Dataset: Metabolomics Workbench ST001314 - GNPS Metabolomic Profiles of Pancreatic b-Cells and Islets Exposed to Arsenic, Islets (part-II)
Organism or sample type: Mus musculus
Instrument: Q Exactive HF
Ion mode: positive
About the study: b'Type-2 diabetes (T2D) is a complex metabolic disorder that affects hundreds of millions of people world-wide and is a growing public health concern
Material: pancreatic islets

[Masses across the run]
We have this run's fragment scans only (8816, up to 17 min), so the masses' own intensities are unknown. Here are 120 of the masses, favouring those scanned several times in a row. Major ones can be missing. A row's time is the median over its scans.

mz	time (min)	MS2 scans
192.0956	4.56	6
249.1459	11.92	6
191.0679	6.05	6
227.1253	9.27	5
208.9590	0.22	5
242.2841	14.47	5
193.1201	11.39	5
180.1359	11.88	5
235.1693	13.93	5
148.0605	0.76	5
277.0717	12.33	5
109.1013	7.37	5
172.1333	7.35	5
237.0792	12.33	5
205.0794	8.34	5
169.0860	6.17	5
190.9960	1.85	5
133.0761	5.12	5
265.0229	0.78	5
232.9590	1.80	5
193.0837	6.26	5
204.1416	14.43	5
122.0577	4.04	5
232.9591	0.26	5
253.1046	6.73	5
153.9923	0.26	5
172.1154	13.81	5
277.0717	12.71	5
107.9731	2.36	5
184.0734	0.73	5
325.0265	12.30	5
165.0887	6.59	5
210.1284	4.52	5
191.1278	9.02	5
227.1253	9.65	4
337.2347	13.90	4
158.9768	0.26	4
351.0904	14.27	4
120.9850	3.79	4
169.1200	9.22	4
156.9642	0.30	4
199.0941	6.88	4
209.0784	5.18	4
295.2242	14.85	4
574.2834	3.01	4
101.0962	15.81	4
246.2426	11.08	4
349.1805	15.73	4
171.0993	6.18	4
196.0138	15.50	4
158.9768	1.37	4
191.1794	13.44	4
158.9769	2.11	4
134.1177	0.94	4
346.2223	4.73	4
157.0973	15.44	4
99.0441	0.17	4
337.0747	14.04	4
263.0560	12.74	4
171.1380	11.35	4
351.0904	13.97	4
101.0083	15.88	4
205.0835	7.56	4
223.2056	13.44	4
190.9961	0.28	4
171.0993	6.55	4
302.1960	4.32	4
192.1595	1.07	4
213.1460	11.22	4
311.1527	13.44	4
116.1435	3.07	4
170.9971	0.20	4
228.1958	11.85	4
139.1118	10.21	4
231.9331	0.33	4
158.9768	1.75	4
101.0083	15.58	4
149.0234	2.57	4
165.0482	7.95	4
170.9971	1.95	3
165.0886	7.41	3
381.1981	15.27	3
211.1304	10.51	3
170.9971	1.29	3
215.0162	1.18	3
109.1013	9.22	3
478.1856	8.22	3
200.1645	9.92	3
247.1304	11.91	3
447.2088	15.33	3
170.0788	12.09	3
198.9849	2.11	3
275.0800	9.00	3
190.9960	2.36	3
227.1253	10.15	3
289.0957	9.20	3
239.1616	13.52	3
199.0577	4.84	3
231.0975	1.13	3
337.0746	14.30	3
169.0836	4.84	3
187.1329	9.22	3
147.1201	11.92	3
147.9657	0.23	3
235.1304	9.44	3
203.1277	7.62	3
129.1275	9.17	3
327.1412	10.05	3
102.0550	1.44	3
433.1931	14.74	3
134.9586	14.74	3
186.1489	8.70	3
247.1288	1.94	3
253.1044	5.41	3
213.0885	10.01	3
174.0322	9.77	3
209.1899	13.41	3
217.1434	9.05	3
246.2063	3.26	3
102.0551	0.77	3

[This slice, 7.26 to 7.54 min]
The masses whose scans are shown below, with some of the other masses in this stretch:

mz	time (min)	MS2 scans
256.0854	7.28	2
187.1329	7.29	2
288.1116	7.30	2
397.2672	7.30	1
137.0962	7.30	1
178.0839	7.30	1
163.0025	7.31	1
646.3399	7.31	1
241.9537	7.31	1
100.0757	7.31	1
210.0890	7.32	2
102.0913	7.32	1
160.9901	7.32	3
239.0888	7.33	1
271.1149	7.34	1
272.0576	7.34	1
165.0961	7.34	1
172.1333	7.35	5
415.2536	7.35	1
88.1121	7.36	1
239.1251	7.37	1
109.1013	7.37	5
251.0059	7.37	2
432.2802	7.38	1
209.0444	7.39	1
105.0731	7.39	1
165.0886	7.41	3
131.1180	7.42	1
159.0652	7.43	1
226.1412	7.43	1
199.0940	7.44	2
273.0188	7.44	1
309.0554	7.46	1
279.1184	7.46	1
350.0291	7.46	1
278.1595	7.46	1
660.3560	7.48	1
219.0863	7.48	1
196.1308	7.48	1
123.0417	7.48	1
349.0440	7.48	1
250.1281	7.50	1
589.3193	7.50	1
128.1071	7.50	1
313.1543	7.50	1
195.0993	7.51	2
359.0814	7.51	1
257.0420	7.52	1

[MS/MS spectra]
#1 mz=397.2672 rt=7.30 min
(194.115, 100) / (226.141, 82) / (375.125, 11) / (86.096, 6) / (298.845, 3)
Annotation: Ion formula probably C19H38N2NaO5+.
Peaks: 86.096 = C5H12N+; 194.115 = C9H17NNaO2+; 226.141 = C10H21NNaO3+

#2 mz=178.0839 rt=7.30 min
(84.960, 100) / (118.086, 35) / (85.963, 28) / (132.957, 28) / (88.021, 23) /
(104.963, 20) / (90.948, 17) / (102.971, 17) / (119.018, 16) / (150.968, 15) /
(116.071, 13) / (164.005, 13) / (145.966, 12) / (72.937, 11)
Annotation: No confident match or formula.

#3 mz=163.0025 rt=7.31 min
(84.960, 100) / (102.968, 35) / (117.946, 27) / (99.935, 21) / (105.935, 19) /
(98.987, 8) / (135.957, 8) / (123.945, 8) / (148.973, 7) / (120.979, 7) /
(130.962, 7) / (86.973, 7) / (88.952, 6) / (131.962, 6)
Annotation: Reads as inorganic or metal-containing ion.

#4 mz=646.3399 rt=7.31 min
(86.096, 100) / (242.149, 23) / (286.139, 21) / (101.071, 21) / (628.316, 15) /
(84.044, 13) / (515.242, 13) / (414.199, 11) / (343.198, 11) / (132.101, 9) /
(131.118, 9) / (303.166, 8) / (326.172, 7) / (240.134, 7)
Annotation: C27H48N7O11+; most likely C27H47N7O11 as [M+H]+. No structure assigned.
Peaks: 84.044 = C4H6NO+; 86.096 = C5H12N+; 101.071 = C4H9N2O+; 131.118 = C6H15N2O+; 132.101 = C6H14NO2+; 240.134 = C11H18N3O3+; 242.149 = C11H20N3O3+; 286.139 = C12H20N3O5+; 303.166 = C12H23N4O5+; 343.198 = C15H27N4O5+

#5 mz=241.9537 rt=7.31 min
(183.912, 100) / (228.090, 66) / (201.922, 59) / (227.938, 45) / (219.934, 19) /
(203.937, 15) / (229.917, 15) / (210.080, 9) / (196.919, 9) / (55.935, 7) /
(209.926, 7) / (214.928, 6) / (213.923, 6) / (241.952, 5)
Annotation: Reads as inorganic or metal-containing ion.

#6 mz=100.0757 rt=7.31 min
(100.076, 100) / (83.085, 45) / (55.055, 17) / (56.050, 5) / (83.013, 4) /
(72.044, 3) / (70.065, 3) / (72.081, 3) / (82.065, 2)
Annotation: The ion is C5H10NO+.

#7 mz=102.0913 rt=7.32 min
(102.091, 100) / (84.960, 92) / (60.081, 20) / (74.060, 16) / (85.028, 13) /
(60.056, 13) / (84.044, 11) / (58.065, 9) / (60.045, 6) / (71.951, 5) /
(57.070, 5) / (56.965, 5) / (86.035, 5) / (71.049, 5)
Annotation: Ion formula probably C5H12NO+.

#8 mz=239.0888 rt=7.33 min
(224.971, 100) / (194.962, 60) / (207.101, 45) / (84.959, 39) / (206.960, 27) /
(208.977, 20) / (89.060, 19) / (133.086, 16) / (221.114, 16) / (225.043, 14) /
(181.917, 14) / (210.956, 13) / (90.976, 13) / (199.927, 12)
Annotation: Unknown.

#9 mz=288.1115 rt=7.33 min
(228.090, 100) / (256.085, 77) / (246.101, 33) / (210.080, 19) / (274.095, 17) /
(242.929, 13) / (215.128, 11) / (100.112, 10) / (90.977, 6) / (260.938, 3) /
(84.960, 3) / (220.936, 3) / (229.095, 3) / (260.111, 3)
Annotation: Neutral losses: CH4O to 256.085, C2H2O to 246.101, C2H4O2 to 228.090.

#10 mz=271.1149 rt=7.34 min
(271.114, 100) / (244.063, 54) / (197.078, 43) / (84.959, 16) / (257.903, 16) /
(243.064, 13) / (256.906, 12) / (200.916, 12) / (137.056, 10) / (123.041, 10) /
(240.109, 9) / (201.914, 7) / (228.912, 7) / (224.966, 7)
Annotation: Ion formula probably C11H20NaO6+. This spectrum alone may not be enough to confirm it.

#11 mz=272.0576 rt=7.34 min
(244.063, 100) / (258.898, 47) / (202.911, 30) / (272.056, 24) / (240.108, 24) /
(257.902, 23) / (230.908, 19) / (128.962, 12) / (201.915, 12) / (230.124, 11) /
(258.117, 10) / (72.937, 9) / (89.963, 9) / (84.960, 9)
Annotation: Reads as iron adduct ion (FeC10H18NO4+).

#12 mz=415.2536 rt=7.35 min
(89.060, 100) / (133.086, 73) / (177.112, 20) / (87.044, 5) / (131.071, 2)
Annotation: [M+H]+, C18H38O10, OCCOCCOCCOCCOCCOCCOCCOCCOCCO, Nonaethylene glycol [level 2]. (Organic oxygen compounds > Organooxygen compounds).
Peaks: 87.044 = C4H7O2+; 89.060 = C4H9O2+ from *CCOCCO; 131.071 = C6H11O3+; 133.086 = C6H13O3+ from *CCOCCOCCO; 177.112 = C8H17O4+ from *CCOCCOCCOCCO

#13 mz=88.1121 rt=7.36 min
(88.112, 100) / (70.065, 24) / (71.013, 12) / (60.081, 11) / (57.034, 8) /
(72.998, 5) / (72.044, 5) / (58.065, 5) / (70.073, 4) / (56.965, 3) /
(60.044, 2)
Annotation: C5H14N+; most likely C5H13N as [M+H]+. No structure assigned.

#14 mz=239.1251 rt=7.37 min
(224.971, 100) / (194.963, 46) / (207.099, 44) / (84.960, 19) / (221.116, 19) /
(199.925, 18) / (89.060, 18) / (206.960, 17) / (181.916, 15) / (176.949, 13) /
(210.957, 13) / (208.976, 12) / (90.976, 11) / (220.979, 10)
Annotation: Ion formula probably C11H20NaO4+.

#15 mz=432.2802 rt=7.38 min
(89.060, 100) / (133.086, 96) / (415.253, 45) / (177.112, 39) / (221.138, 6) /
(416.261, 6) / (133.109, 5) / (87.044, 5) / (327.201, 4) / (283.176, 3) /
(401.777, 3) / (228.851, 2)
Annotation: Appears at about the same time as scan 12, and the two masses fit one molecule, C18H38O10, as [M+H]+ there and [M+NH4]+ here. Likely Nonaethylene glycol, OCCOCCOCCOCCOCCOCCOCCOCCOCCO (C18H38O10, [M+NH4]+). Class: Organooxygen compounds.
Candidates for C18H38O10 [M+NH4]+, with the chance of each: Nonaethylene glycol, OCCOCCOCCOCCOCCOCCOCCOCCOCCO: 88%; other: 12%
Peaks: 87.044 = C4H7O2+; 89.060 = C4H9O2+ from *CCOCCO; 133.086 = C6H13O3+ from *CCOCCOCCO; 177.112 = C8H17O4+ from *CCOCCOCCOCCO; 221.138 = C10H21O5+ from *CCOCCOCCOCCOCCO; 327.201 = C14H31O8+ from *OCCOCCOCCOCCOCCOCCOCCO; 415.253 = C18H39O10+ (NH3 lost)

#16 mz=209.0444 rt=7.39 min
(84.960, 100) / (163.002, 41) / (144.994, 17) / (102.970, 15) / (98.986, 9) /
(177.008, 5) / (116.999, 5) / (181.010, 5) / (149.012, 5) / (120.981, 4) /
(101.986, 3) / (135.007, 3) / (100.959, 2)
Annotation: Reads as calcium adduct ion (CaC5H12N3O2Na+).

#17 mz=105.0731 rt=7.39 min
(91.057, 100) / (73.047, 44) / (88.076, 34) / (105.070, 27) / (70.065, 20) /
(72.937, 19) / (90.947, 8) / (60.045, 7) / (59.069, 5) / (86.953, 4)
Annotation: Neutral losses: CH4O to 73.047.

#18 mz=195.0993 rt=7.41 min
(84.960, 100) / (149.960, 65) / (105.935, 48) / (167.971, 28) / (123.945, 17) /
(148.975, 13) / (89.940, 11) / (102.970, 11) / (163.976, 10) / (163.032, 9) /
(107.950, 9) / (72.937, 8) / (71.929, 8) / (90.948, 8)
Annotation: Reads as inorganic or metal-containing ion.

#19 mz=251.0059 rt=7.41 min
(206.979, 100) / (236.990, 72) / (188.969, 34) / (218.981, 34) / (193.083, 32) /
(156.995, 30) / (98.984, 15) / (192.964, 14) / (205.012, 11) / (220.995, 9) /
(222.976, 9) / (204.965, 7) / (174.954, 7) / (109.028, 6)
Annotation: Reads as inorganic or metal-containing ion.

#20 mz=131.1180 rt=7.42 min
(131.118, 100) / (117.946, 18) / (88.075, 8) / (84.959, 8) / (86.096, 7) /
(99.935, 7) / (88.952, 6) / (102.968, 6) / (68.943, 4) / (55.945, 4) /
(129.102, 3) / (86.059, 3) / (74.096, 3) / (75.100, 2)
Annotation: Ion formula probably C6H15N2O+.

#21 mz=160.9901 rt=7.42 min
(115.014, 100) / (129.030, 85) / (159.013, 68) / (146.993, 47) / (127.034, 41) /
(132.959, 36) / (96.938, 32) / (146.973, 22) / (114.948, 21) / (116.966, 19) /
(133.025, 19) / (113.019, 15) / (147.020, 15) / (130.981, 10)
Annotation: Neutral losses: C2H4 to 132.959, C2H6O to 114.948.

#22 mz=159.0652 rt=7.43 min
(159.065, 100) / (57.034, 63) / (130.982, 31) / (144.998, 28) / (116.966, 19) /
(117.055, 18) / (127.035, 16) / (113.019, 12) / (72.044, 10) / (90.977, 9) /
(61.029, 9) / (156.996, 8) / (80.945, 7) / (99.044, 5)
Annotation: The ion is C7H11O4+. May be an in-source fragment.

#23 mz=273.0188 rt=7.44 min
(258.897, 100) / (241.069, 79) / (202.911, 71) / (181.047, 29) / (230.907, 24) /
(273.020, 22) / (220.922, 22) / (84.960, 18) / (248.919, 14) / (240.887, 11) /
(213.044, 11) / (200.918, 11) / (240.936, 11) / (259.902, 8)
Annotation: Reads as inorganic or metal-containing ion.

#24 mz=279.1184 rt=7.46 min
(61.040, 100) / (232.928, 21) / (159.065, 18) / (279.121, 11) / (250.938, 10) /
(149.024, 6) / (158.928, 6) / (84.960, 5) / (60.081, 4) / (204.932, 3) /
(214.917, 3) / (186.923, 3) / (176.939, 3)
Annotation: Candidate ion formulas, none certain: C10H19N2O7+ 0.25.

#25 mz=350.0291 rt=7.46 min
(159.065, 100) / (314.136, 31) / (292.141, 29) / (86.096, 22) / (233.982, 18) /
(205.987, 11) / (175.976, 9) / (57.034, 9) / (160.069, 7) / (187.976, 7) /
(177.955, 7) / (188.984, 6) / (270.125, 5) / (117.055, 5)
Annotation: No annotation.

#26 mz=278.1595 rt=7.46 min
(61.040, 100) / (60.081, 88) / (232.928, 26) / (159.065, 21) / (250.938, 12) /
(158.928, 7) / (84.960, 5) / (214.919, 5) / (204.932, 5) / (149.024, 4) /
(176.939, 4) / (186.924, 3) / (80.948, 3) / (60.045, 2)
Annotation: No annotation.

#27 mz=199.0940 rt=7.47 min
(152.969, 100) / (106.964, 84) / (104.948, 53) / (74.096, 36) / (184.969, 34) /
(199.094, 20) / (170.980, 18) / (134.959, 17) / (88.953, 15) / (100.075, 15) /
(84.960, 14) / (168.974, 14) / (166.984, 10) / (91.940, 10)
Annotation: No confident match or formula.

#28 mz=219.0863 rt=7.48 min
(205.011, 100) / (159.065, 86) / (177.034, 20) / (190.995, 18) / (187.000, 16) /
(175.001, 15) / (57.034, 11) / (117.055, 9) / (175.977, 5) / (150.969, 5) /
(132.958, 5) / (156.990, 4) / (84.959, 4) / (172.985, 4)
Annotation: The ion is C9H15O6+. Much of the strong signal is not assigned to this ion.

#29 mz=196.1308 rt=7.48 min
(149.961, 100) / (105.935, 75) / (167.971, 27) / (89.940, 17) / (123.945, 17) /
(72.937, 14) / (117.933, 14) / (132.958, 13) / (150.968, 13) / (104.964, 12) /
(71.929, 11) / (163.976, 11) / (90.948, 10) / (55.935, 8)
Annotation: Reads as inorganic or metal-containing ion.

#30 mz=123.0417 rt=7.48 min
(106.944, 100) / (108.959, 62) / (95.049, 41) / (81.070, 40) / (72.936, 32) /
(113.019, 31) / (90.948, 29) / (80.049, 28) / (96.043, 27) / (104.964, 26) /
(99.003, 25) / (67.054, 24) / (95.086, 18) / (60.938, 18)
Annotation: No confident match or formula.

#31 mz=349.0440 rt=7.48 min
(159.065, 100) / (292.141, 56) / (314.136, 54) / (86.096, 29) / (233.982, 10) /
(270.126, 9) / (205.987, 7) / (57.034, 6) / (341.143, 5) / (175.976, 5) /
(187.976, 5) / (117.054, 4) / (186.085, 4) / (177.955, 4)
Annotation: Unassigned.

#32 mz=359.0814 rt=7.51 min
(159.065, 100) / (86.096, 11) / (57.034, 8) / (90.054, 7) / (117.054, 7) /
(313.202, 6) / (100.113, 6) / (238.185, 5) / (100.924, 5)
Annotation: No annotation.

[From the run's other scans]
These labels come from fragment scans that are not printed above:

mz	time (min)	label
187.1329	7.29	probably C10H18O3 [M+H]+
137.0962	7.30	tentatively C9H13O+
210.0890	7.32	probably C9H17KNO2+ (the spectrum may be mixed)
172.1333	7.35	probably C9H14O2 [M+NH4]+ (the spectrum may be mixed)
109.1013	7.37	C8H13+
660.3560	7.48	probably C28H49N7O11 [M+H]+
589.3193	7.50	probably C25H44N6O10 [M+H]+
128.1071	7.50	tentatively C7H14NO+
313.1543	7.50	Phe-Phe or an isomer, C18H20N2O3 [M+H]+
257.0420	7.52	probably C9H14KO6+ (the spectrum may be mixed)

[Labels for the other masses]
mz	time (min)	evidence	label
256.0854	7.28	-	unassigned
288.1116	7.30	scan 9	unassigned
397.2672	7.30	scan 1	tentatively C19H38N2NaO5+
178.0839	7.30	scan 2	unassigned
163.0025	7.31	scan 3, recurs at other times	probably an inorganic or metal-containing ion (perhaps background, or a peak's tail)
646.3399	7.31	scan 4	probably C27H47N7O11 [M+H]+
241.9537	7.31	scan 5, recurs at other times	probably an inorganic or metal-containing ion (perhaps background, or a peak's tail)
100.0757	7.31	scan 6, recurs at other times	probably C5H10NO+ (perhaps background, or a peak's tail)
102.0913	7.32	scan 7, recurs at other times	tentatively C5H12NO+ (perhaps background, or a peak's tail)
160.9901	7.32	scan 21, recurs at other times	unassigned (perhaps background, or a peak's tail)
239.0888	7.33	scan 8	unassigned
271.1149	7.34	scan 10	tentatively C11H20NaO6+
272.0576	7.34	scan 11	probably an iron adduct ion
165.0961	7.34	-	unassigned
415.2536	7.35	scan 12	putatively Nonaethylene glycol, C18H38O10 [M+H]+, usually a lab contaminant
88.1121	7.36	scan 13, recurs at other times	probably C5H13N [M+H]+ (perhaps background, or a peak's tail)
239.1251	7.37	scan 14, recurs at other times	tentatively C11H20NaO4+ (perhaps background, or a peak's tail)
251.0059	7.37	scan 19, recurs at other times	probably an inorganic or metal-containing ion (perhaps background, or a peak's tail)
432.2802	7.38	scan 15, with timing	probably [M+NH4]+ of the molecule that gives 415.2536 (putatively Nonaethylene glycol), usually a lab contaminant
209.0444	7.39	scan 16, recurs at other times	probably a calcium adduct ion (perhaps background, or a peak's tail)
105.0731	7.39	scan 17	unassigned
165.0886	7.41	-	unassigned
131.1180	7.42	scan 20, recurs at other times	tentatively C6H15N2O+ (perhaps background, or a peak's tail)
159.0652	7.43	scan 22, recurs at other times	probably C7H11O4+ (perhaps background, or a peak's tail)
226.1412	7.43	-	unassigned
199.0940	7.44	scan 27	unassigned
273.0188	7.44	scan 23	probably an inorganic or metal-containing ion
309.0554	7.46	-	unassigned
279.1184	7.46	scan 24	unassigned
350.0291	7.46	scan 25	unassigned
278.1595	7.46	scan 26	unassigned
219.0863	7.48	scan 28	probably C9H15O6+ (the spectrum may be mixed)
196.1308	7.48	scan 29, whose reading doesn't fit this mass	unassigned
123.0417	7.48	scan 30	unassigned
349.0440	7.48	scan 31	unassigned
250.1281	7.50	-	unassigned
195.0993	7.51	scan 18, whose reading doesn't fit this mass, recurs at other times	unassigned (perhaps background, or a peak's tail)
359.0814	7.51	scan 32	unassigned

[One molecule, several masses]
- At 7.35 min, 2 masses probably come from one molecule, putatively Nonaethylene glycol (C18H38O10), usually a lab contaminant: 415.2536 [M+H]+ and 432.2802 [M+NH4]+.